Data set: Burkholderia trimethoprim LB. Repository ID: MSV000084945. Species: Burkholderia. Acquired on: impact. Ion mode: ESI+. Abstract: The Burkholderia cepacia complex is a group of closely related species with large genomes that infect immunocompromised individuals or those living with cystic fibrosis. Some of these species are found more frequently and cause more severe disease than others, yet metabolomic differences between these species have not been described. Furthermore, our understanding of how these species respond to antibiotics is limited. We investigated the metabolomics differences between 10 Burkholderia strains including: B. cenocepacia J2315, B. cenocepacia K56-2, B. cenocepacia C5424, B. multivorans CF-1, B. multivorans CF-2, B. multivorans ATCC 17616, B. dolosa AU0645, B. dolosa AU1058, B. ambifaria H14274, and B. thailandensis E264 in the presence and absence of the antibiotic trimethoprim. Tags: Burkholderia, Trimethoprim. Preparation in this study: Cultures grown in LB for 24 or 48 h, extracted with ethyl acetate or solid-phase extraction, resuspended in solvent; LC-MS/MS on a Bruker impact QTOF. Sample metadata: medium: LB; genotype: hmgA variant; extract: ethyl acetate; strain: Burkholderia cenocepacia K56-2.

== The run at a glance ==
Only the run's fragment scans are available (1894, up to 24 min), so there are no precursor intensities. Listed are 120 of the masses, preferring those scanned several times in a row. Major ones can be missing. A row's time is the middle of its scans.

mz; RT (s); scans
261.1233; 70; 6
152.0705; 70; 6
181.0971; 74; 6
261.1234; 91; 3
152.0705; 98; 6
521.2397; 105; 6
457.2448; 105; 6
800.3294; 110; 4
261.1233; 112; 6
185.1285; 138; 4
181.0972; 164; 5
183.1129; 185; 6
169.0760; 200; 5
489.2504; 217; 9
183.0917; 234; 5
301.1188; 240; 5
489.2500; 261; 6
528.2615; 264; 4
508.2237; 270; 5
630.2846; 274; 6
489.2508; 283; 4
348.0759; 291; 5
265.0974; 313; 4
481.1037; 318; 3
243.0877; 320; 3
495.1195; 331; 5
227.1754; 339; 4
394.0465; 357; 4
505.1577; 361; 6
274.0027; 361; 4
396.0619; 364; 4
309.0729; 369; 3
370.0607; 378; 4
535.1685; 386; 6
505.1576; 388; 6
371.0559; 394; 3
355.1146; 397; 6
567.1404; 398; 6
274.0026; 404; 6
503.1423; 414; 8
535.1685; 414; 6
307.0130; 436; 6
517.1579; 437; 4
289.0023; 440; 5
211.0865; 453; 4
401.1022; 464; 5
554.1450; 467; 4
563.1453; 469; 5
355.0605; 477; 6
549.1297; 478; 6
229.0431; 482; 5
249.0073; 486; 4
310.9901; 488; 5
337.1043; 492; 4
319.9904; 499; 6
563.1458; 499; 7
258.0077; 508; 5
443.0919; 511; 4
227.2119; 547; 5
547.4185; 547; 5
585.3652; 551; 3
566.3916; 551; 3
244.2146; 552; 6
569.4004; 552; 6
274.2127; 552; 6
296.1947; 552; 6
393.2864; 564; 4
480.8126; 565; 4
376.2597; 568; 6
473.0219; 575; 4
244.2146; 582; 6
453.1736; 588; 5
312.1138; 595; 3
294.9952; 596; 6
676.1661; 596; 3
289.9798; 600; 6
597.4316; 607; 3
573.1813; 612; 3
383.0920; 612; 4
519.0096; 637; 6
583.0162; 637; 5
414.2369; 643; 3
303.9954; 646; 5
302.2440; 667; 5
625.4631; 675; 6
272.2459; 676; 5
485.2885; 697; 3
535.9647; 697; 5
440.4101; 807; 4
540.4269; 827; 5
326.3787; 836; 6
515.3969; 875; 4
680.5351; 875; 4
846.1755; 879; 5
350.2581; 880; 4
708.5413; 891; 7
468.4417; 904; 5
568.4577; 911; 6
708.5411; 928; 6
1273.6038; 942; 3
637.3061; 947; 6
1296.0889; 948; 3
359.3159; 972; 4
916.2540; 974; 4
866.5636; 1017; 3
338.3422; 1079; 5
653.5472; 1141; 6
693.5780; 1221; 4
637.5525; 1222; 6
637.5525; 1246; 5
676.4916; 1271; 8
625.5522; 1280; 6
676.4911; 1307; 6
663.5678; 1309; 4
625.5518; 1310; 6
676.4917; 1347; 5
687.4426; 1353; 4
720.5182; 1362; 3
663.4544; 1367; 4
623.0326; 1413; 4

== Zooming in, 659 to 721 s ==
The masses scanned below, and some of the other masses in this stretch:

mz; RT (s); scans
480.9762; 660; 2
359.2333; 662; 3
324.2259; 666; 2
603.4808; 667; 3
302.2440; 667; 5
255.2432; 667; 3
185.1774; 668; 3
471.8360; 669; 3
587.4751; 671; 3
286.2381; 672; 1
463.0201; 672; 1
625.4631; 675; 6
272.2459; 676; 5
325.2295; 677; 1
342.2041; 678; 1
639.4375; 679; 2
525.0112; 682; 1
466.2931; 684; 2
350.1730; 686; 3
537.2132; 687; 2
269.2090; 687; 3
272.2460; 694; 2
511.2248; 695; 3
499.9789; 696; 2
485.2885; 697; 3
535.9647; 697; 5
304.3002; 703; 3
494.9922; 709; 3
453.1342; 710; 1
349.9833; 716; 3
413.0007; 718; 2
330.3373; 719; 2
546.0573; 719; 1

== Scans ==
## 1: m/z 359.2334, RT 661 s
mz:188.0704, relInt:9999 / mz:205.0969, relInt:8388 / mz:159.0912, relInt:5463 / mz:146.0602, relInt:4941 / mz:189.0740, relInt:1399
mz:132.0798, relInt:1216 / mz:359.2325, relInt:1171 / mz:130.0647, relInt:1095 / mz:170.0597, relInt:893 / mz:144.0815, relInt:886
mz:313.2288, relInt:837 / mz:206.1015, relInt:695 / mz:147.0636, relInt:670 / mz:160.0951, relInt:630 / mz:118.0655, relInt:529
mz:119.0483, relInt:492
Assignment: [M+H]+ of C10:0 N-Acyl Tryptophan (C21H30N2O3); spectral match. CCCCCCCCCC(=O)NC(Cc1c[nH]c2ccccc12)C(=O)O.
Peak formulas, by exact mass:
- m/z 118.0655 C8H8N+ (piece *c1c[nH]c2ccccc12)
- m/z 130.0647 C9H8N+ indolylmethyl (quinolinium)
- m/z 132.0798 C9H10N+ (piece *Cc1c[nH]c2ccccc12)
- m/z 144.0815 C10H10N+
- m/z 146.0602 C9H8NO+
- m/z 159.0912 C10H11N2+ tryptophan immonium
- m/z 170.0597 C11H8NO+ loss of C10H23NO2
- m/z 188.0704 C11H10NO2+ (piece *C(Cc1c[nH]c2ccccc12)C(=O)O)
- m/z 205.0969 C11H13N2O2+ (piece *NC(Cc1c[nH]c2ccccc12)C(=O)O)
- m/z 359.2325 C21H31N2O3+ (precursor)

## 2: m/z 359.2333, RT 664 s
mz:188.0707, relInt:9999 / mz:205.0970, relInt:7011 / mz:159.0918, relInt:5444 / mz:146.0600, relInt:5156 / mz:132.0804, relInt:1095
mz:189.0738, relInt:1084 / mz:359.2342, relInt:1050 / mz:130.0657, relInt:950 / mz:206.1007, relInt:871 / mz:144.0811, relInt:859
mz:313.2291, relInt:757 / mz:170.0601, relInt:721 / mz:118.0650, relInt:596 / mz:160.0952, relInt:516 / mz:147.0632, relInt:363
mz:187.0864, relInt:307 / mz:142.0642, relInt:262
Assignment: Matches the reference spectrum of C10:0 N-Acyl Tryptophan. Formula C21H30N2O3, ion [M+H]+, structure C(CCCCCCC)CC(=O)NC(Cc1c[nH]c2ccccc12)C(=O)O.
Peak formulas, by exact mass:
- m/z 118.0650 C8H8N+ (piece *c1c[nH]c2ccccc12)
- m/z 130.0657 C9H8N+ indolylmethyl (quinolinium)
- m/z 132.0804 C9H10N+ (piece *Cc1c[nH]c2ccccc12)
- m/z 144.0811 C10H10N+
- m/z 146.0600 C9H8NO+
- m/z 159.0918 C10H11N2+ tryptophan immonium
- m/z 170.0601 C11H8NO+ loss of C10H23NO2
- m/z 187.0864 C11H11N2O+ loss of C10H20O2
- m/z 188.0707 C11H10NO2+ (piece *C(Cc1c[nH]c2ccccc12)C(=O)O)
- m/z 205.0970 C11H13N2O2+ (piece *NC(Cc1c[nH]c2ccccc12)C(=O)O)
- m/z 359.2342 C21H31N2O3+ (precursor)

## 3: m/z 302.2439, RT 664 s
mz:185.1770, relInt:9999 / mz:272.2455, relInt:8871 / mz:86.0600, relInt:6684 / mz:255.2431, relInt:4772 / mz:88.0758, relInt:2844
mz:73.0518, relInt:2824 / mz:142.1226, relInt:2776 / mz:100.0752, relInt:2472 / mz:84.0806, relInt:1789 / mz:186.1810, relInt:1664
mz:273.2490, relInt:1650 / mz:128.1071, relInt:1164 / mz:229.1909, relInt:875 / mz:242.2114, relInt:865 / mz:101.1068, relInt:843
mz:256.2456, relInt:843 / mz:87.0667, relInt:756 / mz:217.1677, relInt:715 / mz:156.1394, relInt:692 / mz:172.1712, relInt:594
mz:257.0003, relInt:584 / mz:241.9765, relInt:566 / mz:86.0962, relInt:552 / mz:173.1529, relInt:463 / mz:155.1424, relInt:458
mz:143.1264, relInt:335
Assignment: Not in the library, but it fragments like Fragin (CCCCCCCC(=O)NCC(C(C)C)[N+]([O-])=NO) offset by +28.0313 = +C2H4. So [M+H]+ of C15H31N3O3. Likely change: C2H4 more (chain two carbons longer, or two methyls).
Peak formulas, by exact mass:
- m/z 84.0806 C5H10N+
- m/z 86.0600 C4H8NO+
- m/z 86.0962 C5H12N+
- m/z 88.0758 C4H10NO+
- m/z 100.0752 C5H10NO+
- m/z 101.1068 C5H13N2+
- m/z 128.1071 C7H14NO+ loss of C8H18N2O2
- m/z 142.1226 C8H16NO+ loss of C7H16N2O2
- m/z 155.1424 C10H19O+ loss of C5H13N3O2
- m/z 173.1529 C10H21O2+ loss of C5H11N3O
- m/z 229.1909 C12H25N2O2+ loss of C3H7NO
- m/z 242.2114 C14H28NO2+ loss of CH4N2O

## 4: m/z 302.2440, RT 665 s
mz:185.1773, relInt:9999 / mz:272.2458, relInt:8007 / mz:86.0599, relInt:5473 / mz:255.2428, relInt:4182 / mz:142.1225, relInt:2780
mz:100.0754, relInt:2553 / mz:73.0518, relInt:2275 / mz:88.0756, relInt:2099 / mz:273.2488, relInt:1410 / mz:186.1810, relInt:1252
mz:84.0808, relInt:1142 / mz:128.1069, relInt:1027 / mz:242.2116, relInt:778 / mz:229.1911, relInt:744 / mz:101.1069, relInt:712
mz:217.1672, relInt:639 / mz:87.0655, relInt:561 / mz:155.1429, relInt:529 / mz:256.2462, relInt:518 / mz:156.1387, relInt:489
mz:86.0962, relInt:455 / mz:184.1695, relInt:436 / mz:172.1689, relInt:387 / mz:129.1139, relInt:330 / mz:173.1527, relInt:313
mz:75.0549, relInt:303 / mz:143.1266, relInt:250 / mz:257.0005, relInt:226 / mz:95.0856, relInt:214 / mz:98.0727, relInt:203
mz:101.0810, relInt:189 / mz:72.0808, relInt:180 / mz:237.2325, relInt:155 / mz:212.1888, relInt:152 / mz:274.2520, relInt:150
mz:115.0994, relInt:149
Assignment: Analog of Fragin (CCCCCCCC(=O)NCC(C(C)C)[N+]([O-])=NO); mass difference +28.0313, +C2H4. Formula C15H31N3O3, [M+H]+. Suggests C2H4 more (chain two carbons longer, or two methyls).
Peak formulas, by exact mass:
- m/z 72.0808 C4H10N+
- m/z 84.0808 C5H10N+
- m/z 86.0599 C4H8NO+
- m/z 86.0962 C5H12N+
- m/z 88.0756 C4H10NO+
- m/z 100.0754 C5H10NO+
- m/z 101.1069 C5H13N2+
- m/z 128.1069 C7H14NO+ loss of C8H18N2O2
- m/z 142.1225 C8H16NO+ loss of C7H16N2O2
- m/z 155.1429 C10H19O+ loss of C5H13N3O2
- m/z 156.1387 C9H18NO+ loss of C6H14N2O2
- m/z 172.1689 C10H22NO+ loss of C5H10N2O2
- m/z 173.1527 C10H21O2+ loss of C5H11N3O
- m/z 184.1695 C11H22NO+ loss of C4H10N2O2
- m/z 229.1911 C12H25N2O2+ loss of C3H7NO
- m/z 242.2116 C14H28NO2+ loss of CH4N2O

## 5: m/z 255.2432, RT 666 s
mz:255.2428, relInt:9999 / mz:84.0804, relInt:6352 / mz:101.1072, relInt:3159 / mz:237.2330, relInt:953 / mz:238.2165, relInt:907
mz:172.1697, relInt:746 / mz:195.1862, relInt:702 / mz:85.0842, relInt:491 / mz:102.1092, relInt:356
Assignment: The ion is C15H31N2O+. Confidence 1.00.
Peak formulas, by exact mass:
- m/z 84.0804 C5H10N+ loss of C10H21NO
- m/z 101.1072 C5H13N2+ loss of C10H18O
- m/z 172.1697 C10H22NO+ loss of C5H9N
- m/z 195.1862 C12H23N2+ loss of C3H8O
- m/z 237.2330 C15H29N2+ loss of H2O
- m/z 238.2165 C15H28NO+ loss of NH3
- m/z 255.2428 C15H31N2O+ (precursor)

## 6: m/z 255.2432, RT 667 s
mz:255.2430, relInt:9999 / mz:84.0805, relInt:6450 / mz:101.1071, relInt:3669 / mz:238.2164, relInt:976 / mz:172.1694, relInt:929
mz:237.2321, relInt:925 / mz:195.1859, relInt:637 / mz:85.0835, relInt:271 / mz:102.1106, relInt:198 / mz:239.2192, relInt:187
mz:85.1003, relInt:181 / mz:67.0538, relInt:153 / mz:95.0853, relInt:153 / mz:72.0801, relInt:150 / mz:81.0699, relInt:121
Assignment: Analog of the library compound (CCCCCCCCCC(=O)NCCCCCN); mass difference -2.0157, -H2. Formula C15H30N2O, [M+H]+. Most simply two fewer hydrogens (one more ring or double bond), position undetermined. The link is tentative.
Peak formulas, by exact mass:
- m/z 67.0538 C5H7+ loss of C10H24N2O
- m/z 81.0699 C6H9+ loss of C9H22N2O
- m/z 84.0805 C5H10N+ loss of C10H21NO
- m/z 85.1003 C6H13+ loss of C9H18N2O
- m/z 95.0853 C7H11+ loss of C8H20N2O
- m/z 101.1071 C5H13N2+ loss of C10H18O
- m/z 172.1694 C10H22NO+ loss of C5H9N
- m/z 238.2164 C15H28NO+ loss of NH3
- m/z 255.2430 C15H31N2O+ (precursor)

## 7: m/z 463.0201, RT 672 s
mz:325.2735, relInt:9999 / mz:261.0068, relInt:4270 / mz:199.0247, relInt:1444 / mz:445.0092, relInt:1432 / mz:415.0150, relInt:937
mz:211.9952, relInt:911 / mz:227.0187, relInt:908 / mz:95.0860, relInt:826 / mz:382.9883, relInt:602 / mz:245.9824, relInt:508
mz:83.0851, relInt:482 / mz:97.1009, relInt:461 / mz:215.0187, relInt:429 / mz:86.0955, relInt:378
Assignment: Precursor loses H2O to 445.0092. Fragments with one fitting formula: 95.0860 C7H11+.

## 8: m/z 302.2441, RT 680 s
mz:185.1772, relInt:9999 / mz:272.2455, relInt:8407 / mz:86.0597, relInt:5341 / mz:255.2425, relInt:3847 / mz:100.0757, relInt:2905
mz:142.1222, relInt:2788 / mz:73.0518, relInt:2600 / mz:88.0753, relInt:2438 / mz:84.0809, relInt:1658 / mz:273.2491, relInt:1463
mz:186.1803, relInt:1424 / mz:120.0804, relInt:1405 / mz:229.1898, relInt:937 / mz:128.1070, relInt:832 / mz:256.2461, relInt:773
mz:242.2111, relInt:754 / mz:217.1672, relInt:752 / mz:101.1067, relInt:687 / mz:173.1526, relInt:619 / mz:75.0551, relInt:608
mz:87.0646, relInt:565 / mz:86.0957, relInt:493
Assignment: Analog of Fragin (CCCCCCCC(=O)NCC(C(C)C)[N+]([O-])=NO); mass difference +28.0313, +C2H4. That gives C15H31N3O3 ([M+H]+). Reads as C2H4 more (chain two carbons longer, or two methyls).
Peak formulas, by exact mass:
- m/z 84.0809 C5H10N+
- m/z 86.0597 C4H8NO+
- m/z 86.0957 C5H12N+
- m/z 88.0753 C4H10NO+
- m/z 100.0757 C5H10NO+
- m/z 101.1067 C5H13N2+
- m/z 128.1070 C7H14NO+ loss of C8H18N2O2
- m/z 142.1222 C8H16NO+ loss of C7H16N2O2
- m/z 173.1526 C10H21O2+ loss of C5H11N3O
- m/z 229.1898 C12H25N2O2+ loss of C3H7NO
- m/z 242.2111 C14H28NO2+ loss of CH4N2O

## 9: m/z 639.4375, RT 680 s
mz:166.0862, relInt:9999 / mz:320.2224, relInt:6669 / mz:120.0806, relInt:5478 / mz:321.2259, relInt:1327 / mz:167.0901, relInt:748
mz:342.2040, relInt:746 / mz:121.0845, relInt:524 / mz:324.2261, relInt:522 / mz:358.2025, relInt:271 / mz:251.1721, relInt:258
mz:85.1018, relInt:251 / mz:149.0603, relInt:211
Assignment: The ion is C38H59N2O6+. Confidence 0.97. Likely class: Carboxylic acids and derivatives.
Peak formulas, by exact mass:
- m/z 120.0806 C8H10N+
- m/z 166.0862 C9H12NO2+
- m/z 320.2224 C19H30NO3+

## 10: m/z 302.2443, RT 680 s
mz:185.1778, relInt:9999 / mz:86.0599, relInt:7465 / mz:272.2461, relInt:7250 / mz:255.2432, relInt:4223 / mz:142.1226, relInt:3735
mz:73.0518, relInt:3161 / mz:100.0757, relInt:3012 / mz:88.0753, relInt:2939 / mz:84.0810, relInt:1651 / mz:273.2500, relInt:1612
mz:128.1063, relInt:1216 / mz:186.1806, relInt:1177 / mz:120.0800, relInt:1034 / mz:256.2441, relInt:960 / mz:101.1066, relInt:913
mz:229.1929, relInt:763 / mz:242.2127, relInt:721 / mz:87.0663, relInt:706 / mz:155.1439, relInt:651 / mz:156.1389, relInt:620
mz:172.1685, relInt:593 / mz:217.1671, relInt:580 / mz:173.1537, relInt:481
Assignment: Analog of Fragin (CCCCCCCC(=O)NCC(C(C)C)[N+]([O-])=NO); mass difference +28.0313, +C2H4. Likely C15H31N3O3, observed as [M+H]+. Reads as C2H4 more (chain two carbons longer, or two methyls).
Peak formulas, by exact mass:
- m/z 84.0810 C5H10N+
- m/z 86.0599 C4H8NO+
- m/z 88.0753 C4H10NO+
- m/z 100.0757 C5H10NO+
- m/z 101.1066 C5H13N2+
- m/z 128.1063 C7H14NO+ loss of C8H18N2O2
- m/z 142.1226 C8H16NO+ loss of C7H16N2O2
- m/z 156.1389 C9H18NO+ loss of C6H14N2O2
- m/z 172.1685 C10H22NO+ loss of C5H10N2O2
- m/z 173.1537 C10H21O2+ loss of C5H11N3O

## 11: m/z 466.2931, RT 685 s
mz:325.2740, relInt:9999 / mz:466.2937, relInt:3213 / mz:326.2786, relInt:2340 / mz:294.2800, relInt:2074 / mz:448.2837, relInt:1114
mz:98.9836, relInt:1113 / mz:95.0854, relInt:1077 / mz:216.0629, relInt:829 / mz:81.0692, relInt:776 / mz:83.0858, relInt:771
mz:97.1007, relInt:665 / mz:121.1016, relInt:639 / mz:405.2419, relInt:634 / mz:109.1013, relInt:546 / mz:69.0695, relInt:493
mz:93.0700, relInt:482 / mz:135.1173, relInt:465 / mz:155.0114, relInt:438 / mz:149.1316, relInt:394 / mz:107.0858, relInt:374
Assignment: Lipid: LPE 17:1 (C22H44NO7P, [M+H]+).
Peak formulas, by exact mass:
- m/z 69.0695 C5H9+
- m/z 81.0692 C6H9+
- m/z 83.0858 C6H11+
- m/z 93.0700 C7H9+
- m/z 95.0854 C7H11+
- m/z 97.1007 C7H13+
- m/z 98.9836 H4O4P+
- m/z 109.1013 C8H13+
- m/z 121.1016 C9H13+
- m/z 135.1173 C10H15+
- m/z 216.0629 C5H15NO6P+
- m/z 325.2740 C20H37O3+ loss of C2H8NO4P
- m/z 466.2937 C22H45NO7P+ (precursor)

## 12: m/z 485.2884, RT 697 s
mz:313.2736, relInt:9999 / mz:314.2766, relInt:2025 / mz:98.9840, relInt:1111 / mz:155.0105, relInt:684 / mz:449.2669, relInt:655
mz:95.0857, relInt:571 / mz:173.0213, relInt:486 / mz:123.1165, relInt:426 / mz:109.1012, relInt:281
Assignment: C22H45O9P, seen as [M+H]+: LPG 16:0. The spectrum gives chain length, not branching or attachment site.
Peak formulas, by exact mass:
- m/z 109.1012 C8H13+
- m/z 155.0105 C3H8O5P+
- m/z 173.0213 C3H10O6P+
- m/z 313.2736 C19H37O3+ loss of C3H9O6P
- m/z 449.2669 C22H42O7P+ loss of 2 H2O

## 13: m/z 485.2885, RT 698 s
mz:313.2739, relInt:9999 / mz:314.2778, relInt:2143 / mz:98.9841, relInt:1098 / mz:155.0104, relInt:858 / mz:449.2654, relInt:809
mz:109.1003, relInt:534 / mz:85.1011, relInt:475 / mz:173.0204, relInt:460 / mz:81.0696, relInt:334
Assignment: C22H45O9P, seen as [M+H]+: LPG 16:0.
Peak formulas, by exact mass:
- m/z 109.1003 C8H13+
- m/z 155.0104 C3H8O5P+
- m/z 173.0204 C3H10O6P+
- m/z 313.2739 C19H37O3+ loss of C3H9O6P
- m/z 449.2654 C22H42O7P+ loss of 2 H2O

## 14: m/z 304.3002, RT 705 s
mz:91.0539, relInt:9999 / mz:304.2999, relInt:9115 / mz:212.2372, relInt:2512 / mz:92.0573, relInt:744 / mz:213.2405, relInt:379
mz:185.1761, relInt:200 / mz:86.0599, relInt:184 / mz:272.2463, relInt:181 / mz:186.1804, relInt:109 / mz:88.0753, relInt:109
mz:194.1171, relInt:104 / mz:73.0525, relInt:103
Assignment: [M]+ of C21H38N: Benzododecinium, CCCCCCCCCCCC[N+](C)(C)Cc1ccccc1, or an isomer much like it. Confidence 0.92. Likely class: Benzene and substituted derivatives.
Peak formulas, by exact mass:
- m/z 91.0539 C7H7+
- m/z 212.2372 C14H30N+ loss of C7H8
- m/z 304.2999 C21H38N+ (precursor)

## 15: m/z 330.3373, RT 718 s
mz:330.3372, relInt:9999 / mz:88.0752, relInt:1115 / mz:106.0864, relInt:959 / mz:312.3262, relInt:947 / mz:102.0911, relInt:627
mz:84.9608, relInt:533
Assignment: The ion is C20H44NO2+. Confidence 1.00. Likely class: Fatty Acyls.
Peak formulas, by exact mass:
- m/z 312.3262 C20H42NO+ loss of H2O
- m/z 330.3372 C20H44NO2+ (precursor)

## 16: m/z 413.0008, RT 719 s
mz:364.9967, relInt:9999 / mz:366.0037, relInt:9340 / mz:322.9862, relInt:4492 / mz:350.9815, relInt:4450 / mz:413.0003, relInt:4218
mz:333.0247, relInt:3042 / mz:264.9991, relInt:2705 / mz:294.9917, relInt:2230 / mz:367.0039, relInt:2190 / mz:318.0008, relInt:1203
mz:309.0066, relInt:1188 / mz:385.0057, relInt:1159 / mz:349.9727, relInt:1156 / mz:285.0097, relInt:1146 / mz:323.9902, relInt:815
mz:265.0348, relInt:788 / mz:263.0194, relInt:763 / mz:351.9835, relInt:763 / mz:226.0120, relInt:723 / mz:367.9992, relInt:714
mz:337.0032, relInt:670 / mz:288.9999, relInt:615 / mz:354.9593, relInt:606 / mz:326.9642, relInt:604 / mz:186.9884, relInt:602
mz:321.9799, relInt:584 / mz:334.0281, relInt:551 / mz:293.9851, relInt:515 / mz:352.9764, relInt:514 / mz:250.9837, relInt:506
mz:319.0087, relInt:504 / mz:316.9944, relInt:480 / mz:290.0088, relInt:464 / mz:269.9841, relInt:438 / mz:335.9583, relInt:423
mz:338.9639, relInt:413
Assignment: Likely metal adduct ion. Confidence 0.58.

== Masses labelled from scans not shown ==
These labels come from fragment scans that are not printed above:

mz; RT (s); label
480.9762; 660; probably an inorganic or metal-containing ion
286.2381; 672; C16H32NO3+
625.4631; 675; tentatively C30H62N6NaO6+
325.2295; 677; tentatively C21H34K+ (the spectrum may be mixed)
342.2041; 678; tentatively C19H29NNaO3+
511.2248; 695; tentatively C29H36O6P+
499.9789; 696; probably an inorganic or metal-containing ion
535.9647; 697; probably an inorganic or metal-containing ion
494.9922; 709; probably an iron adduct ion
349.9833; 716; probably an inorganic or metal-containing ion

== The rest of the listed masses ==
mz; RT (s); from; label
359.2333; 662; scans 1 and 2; putatively C10:0 N-Acyl Tryptophan, C21H30N2O3 [M+H]+
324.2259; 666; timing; probably [M+Na]+ of the molecule that gives 302.2440 (C15H31N3O3)
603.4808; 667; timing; probably [2M+H]+ of the molecule that gives 302.2440 (C15H31N3O3)
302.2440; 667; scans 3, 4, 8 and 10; probably C15H31N3O3 [M+H]+
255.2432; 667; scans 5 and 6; probably C15H30N2O [M+H]+
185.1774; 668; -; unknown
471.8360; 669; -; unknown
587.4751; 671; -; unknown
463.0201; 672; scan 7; unknown
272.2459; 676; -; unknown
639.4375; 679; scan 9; C38H59N2O6+
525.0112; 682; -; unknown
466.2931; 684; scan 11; LPE 17:1, C22H44NO7P [M+H]+
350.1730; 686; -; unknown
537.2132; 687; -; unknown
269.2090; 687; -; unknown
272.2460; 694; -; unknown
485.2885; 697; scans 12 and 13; putatively LPG 16:0, C22H45O9P [M+H]+
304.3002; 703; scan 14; Benzododecinium or an isomer, C21H38N [M]+, usually a lab contaminant
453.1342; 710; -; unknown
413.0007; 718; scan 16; probably a metal adduct ion
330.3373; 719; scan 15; C20H44NO2+
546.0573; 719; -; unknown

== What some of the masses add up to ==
- At 667 s, 3 masses probably come from one molecule, C15H31N3O3: 302.2440 [M+H]+, 324.2259 [M+Na]+ and 603.4808 [2M+H]+.